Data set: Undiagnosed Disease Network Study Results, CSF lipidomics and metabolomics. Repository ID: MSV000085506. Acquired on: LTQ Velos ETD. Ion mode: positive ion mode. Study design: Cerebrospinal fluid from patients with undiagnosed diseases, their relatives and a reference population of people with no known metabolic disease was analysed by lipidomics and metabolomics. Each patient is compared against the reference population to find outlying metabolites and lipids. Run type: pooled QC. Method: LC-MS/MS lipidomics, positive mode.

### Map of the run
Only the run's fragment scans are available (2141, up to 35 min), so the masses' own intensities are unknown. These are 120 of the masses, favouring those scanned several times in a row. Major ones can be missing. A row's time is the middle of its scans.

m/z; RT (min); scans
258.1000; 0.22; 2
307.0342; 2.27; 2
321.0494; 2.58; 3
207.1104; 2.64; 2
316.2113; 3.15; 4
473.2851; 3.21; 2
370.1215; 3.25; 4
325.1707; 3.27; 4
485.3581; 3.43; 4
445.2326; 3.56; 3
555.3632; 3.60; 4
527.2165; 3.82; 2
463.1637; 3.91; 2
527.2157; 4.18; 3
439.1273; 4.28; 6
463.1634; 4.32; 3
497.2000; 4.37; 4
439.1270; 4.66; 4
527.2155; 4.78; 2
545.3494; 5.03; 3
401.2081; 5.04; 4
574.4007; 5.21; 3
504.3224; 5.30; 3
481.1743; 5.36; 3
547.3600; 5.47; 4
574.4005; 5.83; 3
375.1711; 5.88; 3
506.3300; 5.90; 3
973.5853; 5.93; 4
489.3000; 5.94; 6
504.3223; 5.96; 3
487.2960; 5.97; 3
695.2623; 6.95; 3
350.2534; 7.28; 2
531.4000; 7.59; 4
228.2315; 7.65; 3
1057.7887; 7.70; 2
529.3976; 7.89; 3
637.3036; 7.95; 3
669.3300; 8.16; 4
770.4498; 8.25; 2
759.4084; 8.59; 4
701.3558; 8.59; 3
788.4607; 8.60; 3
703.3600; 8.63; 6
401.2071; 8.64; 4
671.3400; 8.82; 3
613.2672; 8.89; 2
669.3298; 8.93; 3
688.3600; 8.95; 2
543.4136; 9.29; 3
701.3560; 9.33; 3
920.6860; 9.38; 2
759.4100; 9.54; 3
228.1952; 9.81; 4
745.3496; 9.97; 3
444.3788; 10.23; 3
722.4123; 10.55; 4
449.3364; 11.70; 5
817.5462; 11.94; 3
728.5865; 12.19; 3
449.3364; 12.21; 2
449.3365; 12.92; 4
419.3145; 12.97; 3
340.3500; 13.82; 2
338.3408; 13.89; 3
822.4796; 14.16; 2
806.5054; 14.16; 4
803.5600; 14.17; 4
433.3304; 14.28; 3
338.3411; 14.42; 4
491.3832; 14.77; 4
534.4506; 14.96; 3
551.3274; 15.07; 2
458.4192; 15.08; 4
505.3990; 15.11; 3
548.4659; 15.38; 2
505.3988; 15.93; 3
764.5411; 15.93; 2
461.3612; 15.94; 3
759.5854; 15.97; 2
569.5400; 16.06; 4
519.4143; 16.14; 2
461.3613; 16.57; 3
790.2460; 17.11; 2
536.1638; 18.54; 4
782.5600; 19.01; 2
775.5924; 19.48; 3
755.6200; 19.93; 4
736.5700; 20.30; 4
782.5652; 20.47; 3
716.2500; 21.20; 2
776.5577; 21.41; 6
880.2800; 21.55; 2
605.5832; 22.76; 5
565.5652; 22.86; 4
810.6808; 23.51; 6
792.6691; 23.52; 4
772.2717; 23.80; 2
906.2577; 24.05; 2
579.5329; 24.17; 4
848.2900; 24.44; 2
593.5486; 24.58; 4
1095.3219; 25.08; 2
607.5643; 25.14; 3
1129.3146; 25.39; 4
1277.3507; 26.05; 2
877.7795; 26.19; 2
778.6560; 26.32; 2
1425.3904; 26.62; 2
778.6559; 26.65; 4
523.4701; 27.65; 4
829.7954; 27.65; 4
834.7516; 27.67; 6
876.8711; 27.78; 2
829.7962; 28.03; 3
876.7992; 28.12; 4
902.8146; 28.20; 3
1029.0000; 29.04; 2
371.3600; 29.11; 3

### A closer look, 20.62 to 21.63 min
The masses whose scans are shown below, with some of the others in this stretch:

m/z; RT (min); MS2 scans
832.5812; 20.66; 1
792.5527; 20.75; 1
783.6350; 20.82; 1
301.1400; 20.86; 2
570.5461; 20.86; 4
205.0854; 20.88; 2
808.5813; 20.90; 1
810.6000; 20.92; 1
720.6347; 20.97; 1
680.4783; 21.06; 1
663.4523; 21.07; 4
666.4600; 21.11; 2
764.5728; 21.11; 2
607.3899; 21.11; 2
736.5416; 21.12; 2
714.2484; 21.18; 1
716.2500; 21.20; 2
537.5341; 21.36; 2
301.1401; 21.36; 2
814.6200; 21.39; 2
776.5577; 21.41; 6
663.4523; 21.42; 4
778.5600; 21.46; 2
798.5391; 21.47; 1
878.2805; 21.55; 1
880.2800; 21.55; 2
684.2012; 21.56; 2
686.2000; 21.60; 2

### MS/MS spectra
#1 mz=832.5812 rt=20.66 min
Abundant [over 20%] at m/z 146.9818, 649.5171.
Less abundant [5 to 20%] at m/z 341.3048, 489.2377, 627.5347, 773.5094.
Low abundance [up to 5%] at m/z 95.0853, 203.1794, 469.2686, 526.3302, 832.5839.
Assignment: A weak lead: PC 38:4, C46H84NO8P, [M+Na]+.
Peak formulas, by exact mass: 832.5839: C46H84NNaO8P+ (precursor); 773.5094: C43H75NaO8P+ (C3H9N lost); 627.5347: C41H71O4+; 489.2377: C25H39NaO6P+; 341.3048: C21H41O3+; 146.9818: C2H5NaO4P+

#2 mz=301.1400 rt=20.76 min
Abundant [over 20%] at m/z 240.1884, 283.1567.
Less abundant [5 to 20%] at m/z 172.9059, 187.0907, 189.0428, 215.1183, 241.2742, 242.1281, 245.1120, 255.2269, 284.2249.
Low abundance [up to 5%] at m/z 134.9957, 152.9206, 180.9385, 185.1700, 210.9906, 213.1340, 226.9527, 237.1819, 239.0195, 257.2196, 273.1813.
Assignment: Ion formula C16H22NaO4+; adduct and structure open. This ion alone may not settle the call.

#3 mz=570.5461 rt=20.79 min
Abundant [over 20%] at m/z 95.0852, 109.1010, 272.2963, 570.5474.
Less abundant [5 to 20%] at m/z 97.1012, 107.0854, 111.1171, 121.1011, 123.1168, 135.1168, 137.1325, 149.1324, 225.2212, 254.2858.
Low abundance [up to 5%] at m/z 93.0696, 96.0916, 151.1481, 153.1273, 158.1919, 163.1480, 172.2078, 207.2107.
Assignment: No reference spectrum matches. Formula: undetermined. Fragments with one fitting formula: 163.1480 C12H19+, 153.1273 C10H17O+, 151.1481 C11H19+, 149.1324 C11H17+, 137.1325 C10H17+, 135.1168 C10H15+, 123.1168 C9H15+, 121.1011 C9H13+, 111.1171 C8H15+, 109.1010 C8H13+, 107.0854 C8H11+, 97.1012 C7H13+, 95.0852 C7H11+, 93.0696 C7H9+.

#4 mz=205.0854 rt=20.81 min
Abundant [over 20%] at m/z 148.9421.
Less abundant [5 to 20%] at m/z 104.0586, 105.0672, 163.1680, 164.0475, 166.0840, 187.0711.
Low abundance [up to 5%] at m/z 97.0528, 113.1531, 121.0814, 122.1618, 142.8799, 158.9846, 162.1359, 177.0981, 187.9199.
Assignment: Best ion formula, uncertain: C12H13O3+. This scan alone may not settle the call. Much of the strong signal is not assigned to this ion.

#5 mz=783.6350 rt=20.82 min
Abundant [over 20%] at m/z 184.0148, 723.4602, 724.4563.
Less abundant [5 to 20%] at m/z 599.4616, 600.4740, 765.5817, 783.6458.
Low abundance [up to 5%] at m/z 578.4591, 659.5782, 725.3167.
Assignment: Best ion formula, uncertain: C45H88N2O6P+. This scan alone may not settle the call. Much of the strong signal is not assigned to this ion.

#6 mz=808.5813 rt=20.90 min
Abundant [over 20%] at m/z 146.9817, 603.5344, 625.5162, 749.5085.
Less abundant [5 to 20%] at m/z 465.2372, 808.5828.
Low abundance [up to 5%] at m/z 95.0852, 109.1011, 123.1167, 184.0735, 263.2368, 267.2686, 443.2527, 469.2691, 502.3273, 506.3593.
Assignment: Best ion formula, uncertain: C44H84NNaO8P+. Likely class: Glycerophospholipids.
Peak formulas, by exact mass: 808.5828: C44H84NNaO8P+ (precursor); 749.5085: C41H75NaO8P+ (C3H9N lost); 603.5344: C39H71O4+; 465.2372: C23H39NaO6P+; 146.9817: C2H5NaO4P+

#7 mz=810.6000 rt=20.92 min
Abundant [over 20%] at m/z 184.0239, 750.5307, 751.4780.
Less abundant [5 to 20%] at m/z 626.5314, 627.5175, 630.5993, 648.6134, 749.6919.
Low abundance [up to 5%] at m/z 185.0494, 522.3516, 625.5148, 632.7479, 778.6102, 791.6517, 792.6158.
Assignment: Best ion formula, uncertain: C46H85NO8P+. Much of the strong signal is not assigned to this ion.

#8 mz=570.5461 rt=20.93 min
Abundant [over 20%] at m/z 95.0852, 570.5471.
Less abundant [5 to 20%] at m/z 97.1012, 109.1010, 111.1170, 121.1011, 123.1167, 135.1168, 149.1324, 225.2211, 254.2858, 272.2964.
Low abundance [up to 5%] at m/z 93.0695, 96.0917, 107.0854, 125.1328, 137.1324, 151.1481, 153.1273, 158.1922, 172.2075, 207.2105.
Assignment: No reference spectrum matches. Formula: undetermined. Fragments with one fitting formula: 153.1273 C10H17O+, 151.1481 C11H19+, 149.1324 C11H17+, 137.1324 C10H17+, 135.1168 C10H15+, 125.1328 C9H17+, 123.1167 C9H15+, 121.1011 C9H13+, 111.1170 C8H15+, 109.1010 C8H13+, 107.0854 C8H11+, 97.1012 C7H13+, 95.0852 C7H11+, 93.0695 C7H9+.

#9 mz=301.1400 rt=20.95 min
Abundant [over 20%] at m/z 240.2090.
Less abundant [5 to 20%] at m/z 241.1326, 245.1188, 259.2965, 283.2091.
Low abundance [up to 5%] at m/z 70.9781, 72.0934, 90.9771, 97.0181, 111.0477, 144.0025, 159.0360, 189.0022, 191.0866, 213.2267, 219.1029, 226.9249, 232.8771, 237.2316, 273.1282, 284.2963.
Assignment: Ion formula C16H22NaO4+; adduct and structure open. This ion alone may not settle the call.

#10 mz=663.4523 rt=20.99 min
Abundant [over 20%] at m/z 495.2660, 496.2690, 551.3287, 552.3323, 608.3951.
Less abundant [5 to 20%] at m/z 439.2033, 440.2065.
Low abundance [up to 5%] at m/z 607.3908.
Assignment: Likely Tris(2,4-di-tert-butylphenyl)phosphate, CC(C)(C)c1ccc(OP(=O)(Oc2ccc(C(C)(C)C)cc2C(C)(C)C)Oc2ccc(C(C)(C)C)cc2C(C)(C)C)c(C(C)(C)C)c1 (C42H63O4P, [M+H]+).

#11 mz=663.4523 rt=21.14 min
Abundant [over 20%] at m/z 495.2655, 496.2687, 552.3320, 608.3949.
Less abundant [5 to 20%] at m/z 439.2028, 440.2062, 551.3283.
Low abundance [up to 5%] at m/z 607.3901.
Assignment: Likely Tris(2,4-di-tert-butylphenyl)phosphate, CC(C)(C)c1ccc(OP(=O)(Oc2ccc(C(C)(C)C)cc2C(C)(C)C)Oc2ccc(C(C)(C)C)cc2C(C)(C)C)c(C(C)(C)C)c1 (C42H63O4P, [M+H]+).

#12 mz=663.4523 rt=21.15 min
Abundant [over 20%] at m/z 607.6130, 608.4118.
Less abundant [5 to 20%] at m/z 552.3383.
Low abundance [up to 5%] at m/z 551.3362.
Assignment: Likely Tris(2,4-di-tert-butylphenyl)phosphate, CC(C)(C)c1ccc(OP(=O)(Oc2ccc(C(C)(C)C)cc2C(C)(C)C)Oc2ccc(C(C)(C)C)cc2C(C)(C)C)c(C(C)(C)C)c1 (C42H63O4P, [M+H]+). Likely class: Organic phosphoric acids and derivatives. This scan alone may not settle the call.
Ranked candidates for C42H63O4P [M+H]+: Tris(2,4-di-tert-butylphenyl)phosphate, CC(C)(C)c1ccc(OP(=O)(Oc2ccc(C(C)(C)C)cc2C(C)(C)C)Oc2ccc(C(C)(C)C)cc2C(C)(C)C)c(C(C)(C)C)c1 (0.78); not listed (0.22)

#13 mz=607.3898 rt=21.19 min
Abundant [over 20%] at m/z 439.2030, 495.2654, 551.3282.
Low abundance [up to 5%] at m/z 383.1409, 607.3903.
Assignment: Ion C38H56O4P+, likely [M+H]+ of C38H55O4P; structure open. Likely class: Organic phosphoric acids and derivatives.
Peak formulas, by exact mass: 607.3903: C38H56O4P+ (precursor); 551.3282: C34H48O4P+ (C4H8 lost); 495.2654: C30H40O4P+; 439.2030: C26H32O4P+
Ranked candidates for C38H55O4P [M+H]+: CC(C)(C)c1ccc(OP(=O)(Oc2ccc(C(C)(C)C)cc2C(C)(C)C)Oc2ccc(C(C)(C)C)cc2C(C)(C)C)cc1 (in silico) (0.16); (2-tert-butylphenyl) bis(2,4-ditert-butylphenyl) phosphate, CC(C)(C)c1ccc(OP(=O)(Oc2ccccc2C(C)(C)C)Oc2ccc(C(C)(C)C)cc2C(C)(C)C)c(C(C)(C)C)c1 (0.04); not listed (0.80)

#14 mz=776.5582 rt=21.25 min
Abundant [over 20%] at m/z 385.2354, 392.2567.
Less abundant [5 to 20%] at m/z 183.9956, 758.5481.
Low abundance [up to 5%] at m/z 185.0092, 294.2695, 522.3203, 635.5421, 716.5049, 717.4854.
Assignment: Ion formula C45H79NO7P+; adduct and structure open. Likely class: Glycerophospholipids. This scan alone may not settle the call.
Peak formulas, by exact mass: 758.5481: C45H77NO6P+ (H2O lost); 385.2354: C17H38O7P+

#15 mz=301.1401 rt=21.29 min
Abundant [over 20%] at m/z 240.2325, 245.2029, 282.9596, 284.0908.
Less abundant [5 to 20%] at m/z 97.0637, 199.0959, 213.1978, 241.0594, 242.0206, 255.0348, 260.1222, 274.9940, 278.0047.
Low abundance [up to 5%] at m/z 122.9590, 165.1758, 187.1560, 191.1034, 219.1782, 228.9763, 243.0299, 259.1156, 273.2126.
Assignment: Best ion formula, uncertain: C16H22NaO4+. This scan alone may not settle the call.

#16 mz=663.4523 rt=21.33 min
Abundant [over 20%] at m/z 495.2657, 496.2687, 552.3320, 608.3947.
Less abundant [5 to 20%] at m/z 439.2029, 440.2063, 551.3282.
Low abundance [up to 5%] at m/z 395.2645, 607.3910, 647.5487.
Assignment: Likely Tris(2,4-di-tert-butylphenyl)phosphate, CC(C)(C)c1ccc(OP(=O)(Oc2ccc(C(C)(C)C)cc2C(C)(C)C)Oc2ccc(C(C)(C)C)cc2C(C)(C)C)c(C(C)(C)C)c1 (C42H63O4P, [M+H]+).

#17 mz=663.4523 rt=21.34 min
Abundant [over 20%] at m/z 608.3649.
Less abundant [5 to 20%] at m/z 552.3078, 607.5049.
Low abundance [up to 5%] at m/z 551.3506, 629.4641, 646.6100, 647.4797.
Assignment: Ion formula C42H64O4P+; adduct and structure open. This scan alone may not settle the call. Much of the strong signal is not assigned to this ion.

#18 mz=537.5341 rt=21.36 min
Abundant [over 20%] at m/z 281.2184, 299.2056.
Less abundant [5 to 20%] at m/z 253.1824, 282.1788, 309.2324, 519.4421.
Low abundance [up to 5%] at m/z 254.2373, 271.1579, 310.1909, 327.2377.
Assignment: Ion formula C34H69N2O2+; adduct and structure open. This scan alone may not settle the call. Much of the strong signal is not assigned to this ion.

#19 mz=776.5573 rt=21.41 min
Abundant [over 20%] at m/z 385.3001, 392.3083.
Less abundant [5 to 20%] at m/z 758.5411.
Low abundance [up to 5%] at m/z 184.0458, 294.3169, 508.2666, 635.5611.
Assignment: Ion formula C45H79NO7P+; adduct and structure open. Likely class: Glycerophospholipids. This scan alone may not settle the call.

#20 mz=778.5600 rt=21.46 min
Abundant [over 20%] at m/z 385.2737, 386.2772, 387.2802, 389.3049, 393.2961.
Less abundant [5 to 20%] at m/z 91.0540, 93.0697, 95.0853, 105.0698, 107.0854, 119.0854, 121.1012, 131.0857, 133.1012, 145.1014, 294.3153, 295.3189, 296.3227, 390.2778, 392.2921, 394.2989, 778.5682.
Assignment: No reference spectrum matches. Formula: undetermined. Fragments with one fitting formula: 145.1014 C11H13+, 133.1012 C10H13+, 131.0857 C10H11+, 121.1012 C9H13+, 119.0854 C9H11+, 107.0854 C8H11+, 105.0698 C8H9+, 95.0853 C7H11+, 93.0697 C7H9+, 91.0540 C7H7+.

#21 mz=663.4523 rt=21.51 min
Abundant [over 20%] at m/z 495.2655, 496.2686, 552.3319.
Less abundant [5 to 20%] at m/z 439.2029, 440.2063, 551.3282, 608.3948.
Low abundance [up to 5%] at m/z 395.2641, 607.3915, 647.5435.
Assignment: Likely Tris(2,4-di-tert-butylphenyl)phosphate, CC(C)(C)c1ccc(OP(=O)(Oc2ccc(C(C)(C)C)cc2C(C)(C)C)Oc2ccc(C(C)(C)C)cc2C(C)(C)C)c(C(C)(C)C)c1 (C42H63O4P, [M+H]+).

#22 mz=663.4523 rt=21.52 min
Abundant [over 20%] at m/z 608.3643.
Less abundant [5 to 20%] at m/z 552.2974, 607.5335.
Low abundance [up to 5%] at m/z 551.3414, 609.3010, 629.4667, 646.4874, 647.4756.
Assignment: Ion formula C42H64O4P+; adduct and structure open. This scan alone may not settle the call. Much of the strong signal is not assigned to this ion.

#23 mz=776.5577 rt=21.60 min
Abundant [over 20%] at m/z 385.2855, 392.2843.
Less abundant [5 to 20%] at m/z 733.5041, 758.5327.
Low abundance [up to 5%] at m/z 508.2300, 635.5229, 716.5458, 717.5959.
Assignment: A weak lead: PE 40:5, C45H80NO8P, [M+H-H2O]+. This scan alone may not settle the call.
Peak formulas, by exact mass: 385.2855: C22H42O3P+

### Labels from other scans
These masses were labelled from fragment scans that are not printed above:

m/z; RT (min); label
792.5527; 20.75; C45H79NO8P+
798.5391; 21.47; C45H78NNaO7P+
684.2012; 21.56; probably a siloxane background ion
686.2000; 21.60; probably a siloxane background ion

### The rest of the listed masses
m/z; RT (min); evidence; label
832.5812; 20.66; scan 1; tentatively PC 38:4, C46H84NO8P [M+Na]+
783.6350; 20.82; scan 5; tentatively C45H88N2O6P+ (the spectrum may be mixed)
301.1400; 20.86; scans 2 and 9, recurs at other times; probably C16H22NaO4+ (perhaps background, or a peak's tail)
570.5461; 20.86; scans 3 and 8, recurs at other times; unknown (perhaps background, or a peak's tail)
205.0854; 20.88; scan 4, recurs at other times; tentatively C12H13O3+ (the spectrum may be mixed) (perhaps background, or a peak's tail)
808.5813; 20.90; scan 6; tentatively C44H84NNaO8P+
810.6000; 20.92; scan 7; tentatively C46H85NO8P+ (the spectrum may be mixed)
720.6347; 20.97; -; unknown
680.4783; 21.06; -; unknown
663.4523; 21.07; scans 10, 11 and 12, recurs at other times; likely Tris(2,4-di-tert-butylphenyl)phosphate, C42H63O4P [M+H]+, usually a lab contaminant (perhaps background, or a peak's tail)
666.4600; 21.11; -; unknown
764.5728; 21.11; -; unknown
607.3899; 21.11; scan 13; probably C38H55O4P [M+H]+
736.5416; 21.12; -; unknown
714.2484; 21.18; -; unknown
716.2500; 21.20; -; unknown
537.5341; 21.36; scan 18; probably C34H69N2O2+ (the spectrum may be mixed)
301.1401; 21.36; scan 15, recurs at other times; tentatively C16H22NaO4+ (perhaps background, or a peak's tail)
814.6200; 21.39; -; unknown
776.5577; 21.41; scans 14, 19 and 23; tentatively PE 40:5, C45H80NO8P [M+H-H2O]+
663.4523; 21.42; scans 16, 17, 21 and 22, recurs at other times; likely Tris(2,4-di-tert-butylphenyl)phosphate, C42H63O4P [M+H]+, usually a lab contaminant (perhaps background, or a peak's tail)
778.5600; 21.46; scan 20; unknown
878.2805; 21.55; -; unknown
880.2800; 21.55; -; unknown